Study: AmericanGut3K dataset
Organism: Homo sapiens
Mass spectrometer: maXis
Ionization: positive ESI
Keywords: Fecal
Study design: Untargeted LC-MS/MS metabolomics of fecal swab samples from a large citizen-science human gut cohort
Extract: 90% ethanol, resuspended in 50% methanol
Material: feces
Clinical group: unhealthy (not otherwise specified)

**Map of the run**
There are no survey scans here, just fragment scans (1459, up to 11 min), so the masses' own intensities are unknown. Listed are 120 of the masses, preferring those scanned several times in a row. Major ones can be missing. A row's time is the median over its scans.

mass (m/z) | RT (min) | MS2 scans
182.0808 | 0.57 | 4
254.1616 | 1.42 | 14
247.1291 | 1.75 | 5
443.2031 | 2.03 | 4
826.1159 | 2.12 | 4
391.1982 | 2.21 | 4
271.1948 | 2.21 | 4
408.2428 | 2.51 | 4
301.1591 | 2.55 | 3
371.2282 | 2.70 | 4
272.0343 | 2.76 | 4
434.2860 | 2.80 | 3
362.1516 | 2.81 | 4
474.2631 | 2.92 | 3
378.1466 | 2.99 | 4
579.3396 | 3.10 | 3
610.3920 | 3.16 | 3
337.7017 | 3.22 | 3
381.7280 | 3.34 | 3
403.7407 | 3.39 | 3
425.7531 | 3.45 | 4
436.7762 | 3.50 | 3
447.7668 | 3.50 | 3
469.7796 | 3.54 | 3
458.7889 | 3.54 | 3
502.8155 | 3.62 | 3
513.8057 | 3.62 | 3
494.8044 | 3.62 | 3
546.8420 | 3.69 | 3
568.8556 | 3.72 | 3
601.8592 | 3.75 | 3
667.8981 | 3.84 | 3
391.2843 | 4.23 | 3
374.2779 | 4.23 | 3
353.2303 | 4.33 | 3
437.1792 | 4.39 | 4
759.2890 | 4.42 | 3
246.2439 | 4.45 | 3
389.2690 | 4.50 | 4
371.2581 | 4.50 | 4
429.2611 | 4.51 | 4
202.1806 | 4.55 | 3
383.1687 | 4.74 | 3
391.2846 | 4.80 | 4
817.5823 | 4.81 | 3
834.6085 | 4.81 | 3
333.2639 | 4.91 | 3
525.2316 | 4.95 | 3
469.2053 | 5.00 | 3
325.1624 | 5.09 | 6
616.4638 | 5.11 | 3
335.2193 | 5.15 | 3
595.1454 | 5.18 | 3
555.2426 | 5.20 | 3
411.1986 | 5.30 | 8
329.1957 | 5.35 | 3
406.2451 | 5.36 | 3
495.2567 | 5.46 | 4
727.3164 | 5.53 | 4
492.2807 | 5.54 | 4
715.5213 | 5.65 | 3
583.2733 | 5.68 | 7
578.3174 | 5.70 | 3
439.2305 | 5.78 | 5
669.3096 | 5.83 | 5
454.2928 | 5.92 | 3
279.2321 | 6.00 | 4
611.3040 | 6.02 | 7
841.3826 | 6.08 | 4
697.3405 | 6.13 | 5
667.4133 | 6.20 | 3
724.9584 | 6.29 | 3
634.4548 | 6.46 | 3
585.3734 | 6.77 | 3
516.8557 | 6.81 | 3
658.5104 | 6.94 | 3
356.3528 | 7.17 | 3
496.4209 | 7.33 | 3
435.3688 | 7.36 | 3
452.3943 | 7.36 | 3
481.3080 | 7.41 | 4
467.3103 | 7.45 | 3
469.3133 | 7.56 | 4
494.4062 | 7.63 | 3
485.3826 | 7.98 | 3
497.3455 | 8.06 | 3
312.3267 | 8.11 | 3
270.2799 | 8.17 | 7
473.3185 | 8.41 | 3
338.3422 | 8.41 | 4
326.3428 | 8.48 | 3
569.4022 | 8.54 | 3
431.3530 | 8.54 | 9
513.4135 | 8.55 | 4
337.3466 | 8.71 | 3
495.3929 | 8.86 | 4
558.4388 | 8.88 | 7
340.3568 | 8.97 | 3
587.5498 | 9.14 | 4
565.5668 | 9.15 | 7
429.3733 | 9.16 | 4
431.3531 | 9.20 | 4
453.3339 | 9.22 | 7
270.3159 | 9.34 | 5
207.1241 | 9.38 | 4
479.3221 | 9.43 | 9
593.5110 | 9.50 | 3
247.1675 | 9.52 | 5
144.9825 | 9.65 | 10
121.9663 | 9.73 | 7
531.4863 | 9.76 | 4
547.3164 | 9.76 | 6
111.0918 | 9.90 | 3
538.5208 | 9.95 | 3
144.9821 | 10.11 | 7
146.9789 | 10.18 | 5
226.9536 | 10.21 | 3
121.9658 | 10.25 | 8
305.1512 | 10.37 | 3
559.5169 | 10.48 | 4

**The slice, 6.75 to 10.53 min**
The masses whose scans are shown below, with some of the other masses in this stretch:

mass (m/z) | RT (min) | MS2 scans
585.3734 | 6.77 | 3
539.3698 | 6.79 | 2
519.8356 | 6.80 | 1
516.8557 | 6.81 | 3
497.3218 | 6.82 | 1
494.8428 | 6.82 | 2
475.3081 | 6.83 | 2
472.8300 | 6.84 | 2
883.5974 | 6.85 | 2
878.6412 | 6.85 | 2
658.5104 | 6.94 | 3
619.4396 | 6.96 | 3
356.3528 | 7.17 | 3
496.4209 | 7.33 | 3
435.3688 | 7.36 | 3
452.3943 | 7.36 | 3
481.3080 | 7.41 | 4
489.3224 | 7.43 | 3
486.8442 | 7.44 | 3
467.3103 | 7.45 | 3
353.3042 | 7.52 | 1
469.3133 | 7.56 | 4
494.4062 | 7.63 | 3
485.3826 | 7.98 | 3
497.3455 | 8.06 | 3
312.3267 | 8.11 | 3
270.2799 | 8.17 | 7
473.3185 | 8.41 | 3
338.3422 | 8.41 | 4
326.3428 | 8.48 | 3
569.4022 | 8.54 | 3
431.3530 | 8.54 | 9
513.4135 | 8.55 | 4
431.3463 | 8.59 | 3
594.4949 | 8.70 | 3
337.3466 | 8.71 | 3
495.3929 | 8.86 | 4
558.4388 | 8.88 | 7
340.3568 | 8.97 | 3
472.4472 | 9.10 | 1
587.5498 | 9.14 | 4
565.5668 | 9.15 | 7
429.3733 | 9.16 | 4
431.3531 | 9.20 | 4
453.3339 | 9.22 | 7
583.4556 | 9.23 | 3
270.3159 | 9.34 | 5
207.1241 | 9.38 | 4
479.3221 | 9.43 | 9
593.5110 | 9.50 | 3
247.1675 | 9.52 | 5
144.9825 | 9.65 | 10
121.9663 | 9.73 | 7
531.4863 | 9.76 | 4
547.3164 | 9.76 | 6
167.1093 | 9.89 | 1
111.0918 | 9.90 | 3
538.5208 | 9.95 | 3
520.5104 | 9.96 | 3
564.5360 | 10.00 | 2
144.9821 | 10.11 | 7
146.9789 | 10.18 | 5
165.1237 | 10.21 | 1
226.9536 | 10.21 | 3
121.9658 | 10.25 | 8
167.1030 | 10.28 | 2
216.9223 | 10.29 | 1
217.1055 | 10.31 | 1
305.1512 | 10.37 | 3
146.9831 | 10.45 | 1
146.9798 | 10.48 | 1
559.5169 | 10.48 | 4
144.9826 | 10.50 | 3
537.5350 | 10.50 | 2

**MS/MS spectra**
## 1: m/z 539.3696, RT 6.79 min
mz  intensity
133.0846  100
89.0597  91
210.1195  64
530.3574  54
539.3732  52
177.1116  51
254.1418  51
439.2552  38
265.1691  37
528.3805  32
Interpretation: Small ions: 89.0597 C4H9O2+. Possible markers: 89.0597 (polyethylene glycol unit).

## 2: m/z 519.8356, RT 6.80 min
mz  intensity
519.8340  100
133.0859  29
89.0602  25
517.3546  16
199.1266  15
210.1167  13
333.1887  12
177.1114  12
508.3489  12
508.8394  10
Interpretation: Small ions: 89.0602 C4H9O2+. Possible markers: 89.0602 (polyethylene glycol unit).

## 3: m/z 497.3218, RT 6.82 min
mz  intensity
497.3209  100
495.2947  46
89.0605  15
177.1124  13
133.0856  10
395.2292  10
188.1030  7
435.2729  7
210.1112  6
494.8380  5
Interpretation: Small ions: 89.0605 C4H9O2+. Possible markers: 89.0605 (polyethylene glycol unit).

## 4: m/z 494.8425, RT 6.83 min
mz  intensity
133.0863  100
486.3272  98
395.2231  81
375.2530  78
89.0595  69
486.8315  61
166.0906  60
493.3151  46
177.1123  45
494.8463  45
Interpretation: Small ions: 89.0595 C4H9O2+. Possible markers: 89.0595 (polyethylene glycol unit).

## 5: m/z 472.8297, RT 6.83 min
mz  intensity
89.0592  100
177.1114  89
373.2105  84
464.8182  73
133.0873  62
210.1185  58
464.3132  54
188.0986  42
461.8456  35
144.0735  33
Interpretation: Small ions: 89.0592 C4H9O2+. Possible markers: 89.0592 (polyethylene glycol unit).

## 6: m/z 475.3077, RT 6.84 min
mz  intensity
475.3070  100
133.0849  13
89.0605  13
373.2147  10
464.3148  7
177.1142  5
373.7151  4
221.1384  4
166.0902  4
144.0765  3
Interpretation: Small ions: 144.0765 C5H10N3O2+, 89.0605 C4H9O2+. Possible markers: 89.0605 (polyethylene glycol unit).

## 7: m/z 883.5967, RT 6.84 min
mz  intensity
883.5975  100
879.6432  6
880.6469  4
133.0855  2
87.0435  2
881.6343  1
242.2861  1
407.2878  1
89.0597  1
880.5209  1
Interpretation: Best ion formula, uncertain: C43H88NaO16+. Another ion of the same compound would help confirm this.

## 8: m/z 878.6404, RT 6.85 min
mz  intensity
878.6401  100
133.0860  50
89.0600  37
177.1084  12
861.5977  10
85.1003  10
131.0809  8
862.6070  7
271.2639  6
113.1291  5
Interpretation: Best ion formula, uncertain: C43H92NO16+.
Structure candidates for C43H88O16 [M+NH4]+, most likely first: CCCCCCCCCCCCCOCCOCCOCCOCCOCCOCCOCCOCCOCCOCCOCCOCCOCCOCCOCCO, p=21%; CC(C)CCCCCCCCCCOCCOCCOCCOCCOCCOCCOCCOCCOCCOCCOCCOCCOCCOCCOCCO, p=5%; none of these, p=74%
Peak assignments: m/z 878.6401 C43H92NO16+ precursor; m/z 862.6070 C42H88NO16+ (loss of CH4); m/z 271.2639 C17H35O2+; m/z 89.0600 C4H9O2+; m/z 85.1003 C6H13+

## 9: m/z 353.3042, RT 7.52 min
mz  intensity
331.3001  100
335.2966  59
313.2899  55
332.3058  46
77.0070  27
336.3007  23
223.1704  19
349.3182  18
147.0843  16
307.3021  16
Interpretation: Best ion formula, uncertain: C22H41O3+. Much of the strong signal is not assigned to this ion.

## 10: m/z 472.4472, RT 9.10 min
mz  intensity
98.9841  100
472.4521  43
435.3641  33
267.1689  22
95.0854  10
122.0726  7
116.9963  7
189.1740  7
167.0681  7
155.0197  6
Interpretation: Small ions: 95.0854 C7H11+.

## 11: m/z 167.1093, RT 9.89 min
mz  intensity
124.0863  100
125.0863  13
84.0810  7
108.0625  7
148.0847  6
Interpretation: Unassigned.

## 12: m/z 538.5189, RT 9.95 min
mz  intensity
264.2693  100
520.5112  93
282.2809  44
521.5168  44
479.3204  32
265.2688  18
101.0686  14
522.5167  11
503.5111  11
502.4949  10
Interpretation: Cer 18:1;O2/16:0, C34H67NO3, [M+H]+; ceramide by its class-specific fragments. Double-bond positions are not determined.
Peak assignments: m/z 520.5112 C34H66NO2+ (loss of H2O); m/z 282.2809 C18H36NO+; m/z 264.2693 C18H34N+

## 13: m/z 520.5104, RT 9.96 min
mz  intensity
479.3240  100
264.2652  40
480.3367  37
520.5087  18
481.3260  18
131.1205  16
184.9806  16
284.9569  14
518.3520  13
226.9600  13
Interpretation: Appears at about the same time as scan 12, and the two masses fit one molecule, C34H67NO3, as [M+H]+ there and [M+H-H2O]+ here. The ion is then C34H66NO2+.

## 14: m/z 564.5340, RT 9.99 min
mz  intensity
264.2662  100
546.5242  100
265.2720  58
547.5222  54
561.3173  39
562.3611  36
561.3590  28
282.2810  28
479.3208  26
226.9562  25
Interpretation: The ion is C36H70NO3+. Much of the strong signal is not assigned to this ion.

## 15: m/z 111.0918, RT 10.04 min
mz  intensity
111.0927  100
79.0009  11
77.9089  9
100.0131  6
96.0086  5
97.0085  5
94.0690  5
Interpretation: Best ion formula, uncertain: C6H11N2+.

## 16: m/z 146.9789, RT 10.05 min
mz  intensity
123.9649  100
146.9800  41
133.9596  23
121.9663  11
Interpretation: Reads as inorganic or metal-containing ion.

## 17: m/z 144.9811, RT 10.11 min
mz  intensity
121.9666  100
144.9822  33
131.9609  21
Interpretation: Reads as inorganic or metal-containing ion.

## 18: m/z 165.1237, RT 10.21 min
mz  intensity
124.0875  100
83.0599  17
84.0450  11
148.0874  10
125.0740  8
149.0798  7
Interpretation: No confident match or formula.

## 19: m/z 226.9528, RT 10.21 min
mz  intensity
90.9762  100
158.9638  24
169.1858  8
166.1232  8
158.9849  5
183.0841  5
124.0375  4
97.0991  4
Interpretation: Reads as salt cluster ion.

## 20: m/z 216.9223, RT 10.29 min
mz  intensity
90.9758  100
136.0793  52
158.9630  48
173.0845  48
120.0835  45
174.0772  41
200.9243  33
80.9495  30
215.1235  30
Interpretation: Best ion formula, uncertain: C5H4Cl3O3+. A better scan would help confirm this.

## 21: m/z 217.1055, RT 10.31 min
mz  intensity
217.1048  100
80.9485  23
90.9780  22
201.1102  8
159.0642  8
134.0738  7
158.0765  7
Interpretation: Reads as inorganic or metal-containing ion. A better scan would help confirm this.

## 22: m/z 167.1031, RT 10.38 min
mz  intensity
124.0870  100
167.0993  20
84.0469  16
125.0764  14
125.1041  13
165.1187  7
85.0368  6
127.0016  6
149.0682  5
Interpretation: Best ion formula, uncertain: C6H11N6+. A better scan would help confirm this.

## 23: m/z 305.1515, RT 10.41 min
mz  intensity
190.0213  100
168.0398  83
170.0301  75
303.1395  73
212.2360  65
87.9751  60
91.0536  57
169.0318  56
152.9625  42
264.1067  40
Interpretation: Small ions: 91.0536 C7H7+. Possible markers: 91.0536 (benzyl or tropylium).

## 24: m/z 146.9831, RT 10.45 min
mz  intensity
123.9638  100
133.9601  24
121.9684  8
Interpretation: Reads as inorganic or metal-containing ion.

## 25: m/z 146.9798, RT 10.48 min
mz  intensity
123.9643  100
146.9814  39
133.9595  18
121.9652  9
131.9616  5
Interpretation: Reads as inorganic or metal-containing ion.

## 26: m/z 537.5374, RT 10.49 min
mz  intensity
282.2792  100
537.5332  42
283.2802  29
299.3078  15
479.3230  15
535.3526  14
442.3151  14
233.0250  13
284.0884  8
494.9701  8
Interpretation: Best ion formula, uncertain: C34H69N2O2+. A better scan would help confirm this.
Structure candidates for C34H68N2O2 [M+H]+, most likely first: N-[2-(hexadecanoylamino)ethyl]hexadecanamide, CCCCCCCCCCCCCCCC(=O)NCCNC(=O)CCCCCCCCCCCCCCC, p=28%; 2-hexyl-N-[2-(2-hexyldecanoylamino)ethyl]decanamide, CCCCCCCCC(CCCCCC)C(=O)NCCNC(=O)C(CCCCCC)CCCCCCCC, p=5%; none of these, p=67%
Peak assignments: m/z 537.5332 C34H69N2O2+ precursor; m/z 299.3078 C18H39N2O+; m/z 282.2792 C18H36NO+

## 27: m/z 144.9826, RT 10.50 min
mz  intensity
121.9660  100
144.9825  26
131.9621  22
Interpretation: Reads as inorganic or metal-containing ion.

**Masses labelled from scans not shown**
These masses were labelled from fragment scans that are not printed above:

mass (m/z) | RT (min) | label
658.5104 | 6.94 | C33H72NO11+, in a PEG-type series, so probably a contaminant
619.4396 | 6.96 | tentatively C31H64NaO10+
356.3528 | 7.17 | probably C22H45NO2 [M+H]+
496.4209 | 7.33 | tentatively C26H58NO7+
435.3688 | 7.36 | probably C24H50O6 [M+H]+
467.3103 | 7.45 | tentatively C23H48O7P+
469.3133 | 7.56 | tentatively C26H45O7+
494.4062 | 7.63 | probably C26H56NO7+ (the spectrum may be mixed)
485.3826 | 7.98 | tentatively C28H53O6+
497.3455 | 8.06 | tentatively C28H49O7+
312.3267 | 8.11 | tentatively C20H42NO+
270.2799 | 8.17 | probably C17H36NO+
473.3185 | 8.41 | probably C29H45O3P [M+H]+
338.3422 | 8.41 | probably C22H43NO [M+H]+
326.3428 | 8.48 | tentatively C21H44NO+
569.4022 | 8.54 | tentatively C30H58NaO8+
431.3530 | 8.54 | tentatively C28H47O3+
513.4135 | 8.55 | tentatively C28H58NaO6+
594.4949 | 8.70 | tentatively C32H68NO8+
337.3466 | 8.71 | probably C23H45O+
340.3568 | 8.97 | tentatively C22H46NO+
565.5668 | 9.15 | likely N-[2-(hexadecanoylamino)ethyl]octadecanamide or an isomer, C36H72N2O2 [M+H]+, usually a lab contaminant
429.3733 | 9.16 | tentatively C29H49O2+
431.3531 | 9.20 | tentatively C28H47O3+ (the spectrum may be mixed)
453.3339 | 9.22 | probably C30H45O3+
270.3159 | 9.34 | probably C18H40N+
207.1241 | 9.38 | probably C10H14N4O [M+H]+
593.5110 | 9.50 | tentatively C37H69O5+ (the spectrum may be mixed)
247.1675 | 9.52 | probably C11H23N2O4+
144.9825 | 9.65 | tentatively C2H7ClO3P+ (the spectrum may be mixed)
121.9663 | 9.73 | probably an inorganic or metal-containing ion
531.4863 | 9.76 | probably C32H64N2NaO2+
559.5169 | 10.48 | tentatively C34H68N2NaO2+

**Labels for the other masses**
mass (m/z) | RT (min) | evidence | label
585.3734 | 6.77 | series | probably an ethoxylated polymer, in a series with steps of C2H4O
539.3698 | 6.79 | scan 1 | unknown
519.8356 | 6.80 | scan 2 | unknown
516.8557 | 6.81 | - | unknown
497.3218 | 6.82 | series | probably an ethoxylated polymer, in a series with steps of C2H4O
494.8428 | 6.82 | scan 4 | unknown
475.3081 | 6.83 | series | probably an ethoxylated polymer, in a series with steps of C2H4O
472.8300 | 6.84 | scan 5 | unknown
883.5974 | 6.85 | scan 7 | tentatively C43H88NaO16+
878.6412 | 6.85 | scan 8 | tentatively C43H92NO16+, in a PEG-type series, so probably a contaminant
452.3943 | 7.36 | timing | probably [M+NH4]+ of the molecule that gives 435.3688 (C24H50O6)
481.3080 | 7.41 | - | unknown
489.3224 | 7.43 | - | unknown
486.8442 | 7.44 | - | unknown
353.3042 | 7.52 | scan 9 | tentatively C22H41O3+ (the spectrum may be mixed)
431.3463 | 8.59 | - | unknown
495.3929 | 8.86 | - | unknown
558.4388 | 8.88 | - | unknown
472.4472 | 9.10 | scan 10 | unknown
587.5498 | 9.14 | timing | probably [M+Na]+ of the molecule that gives 565.5668 (likely N-[2-(hexadecanoylamino)ethyl]octadecanamide or an isomer), usually a lab contaminant
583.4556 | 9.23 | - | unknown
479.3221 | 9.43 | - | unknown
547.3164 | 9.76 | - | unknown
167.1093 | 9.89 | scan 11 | unknown
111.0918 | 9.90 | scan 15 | tentatively C6H11N2+
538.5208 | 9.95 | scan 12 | Cer 18:1;O2/16:0, C34H67NO3 [M+H]+
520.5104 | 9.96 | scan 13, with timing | probably [M+H-H2O]+ of the molecule that gives 538.5208 (Cer 18:1;O2/16:0)
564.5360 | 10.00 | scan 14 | probably C36H70NO3+ (the spectrum may be mixed)
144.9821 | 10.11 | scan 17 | probably an inorganic or metal-containing ion
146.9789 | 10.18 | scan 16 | probably an inorganic or metal-containing ion
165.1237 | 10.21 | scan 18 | unknown
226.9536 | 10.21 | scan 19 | probably a salt cluster ion
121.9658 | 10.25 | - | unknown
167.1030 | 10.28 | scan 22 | tentatively C6H11N6+
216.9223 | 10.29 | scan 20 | tentatively C5H4Cl3O3+
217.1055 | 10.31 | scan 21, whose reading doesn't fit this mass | unknown
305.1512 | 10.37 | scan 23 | unknown
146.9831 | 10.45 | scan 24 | probably an inorganic or metal-containing ion
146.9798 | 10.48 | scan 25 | probably an inorganic or metal-containing ion
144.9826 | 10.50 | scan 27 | probably an inorganic or metal-containing ion
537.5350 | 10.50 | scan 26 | tentatively C34H69N2O2+

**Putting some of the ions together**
- At 7.36 min, 2 masses probably come from one molecule, C24H50O6: 435.3688 [M+H]+ and 452.3943 [M+NH4]+.
- At 9.15 min, 2 masses probably come from one molecule, likely N-[2-(hexadecanoylamino)ethyl]octadecanamide or an isomer (C36H72N2O2), usually a lab contaminant: 565.5668 [M+H]+ and 587.5498 [M+Na]+.
- At 9.95 min, 2 masses probably come from one molecule, Cer 18:1;O2/16:0 (C34H67NO3): 538.5208 [M+H]+ and 520.5104 [M+H-H2O]+.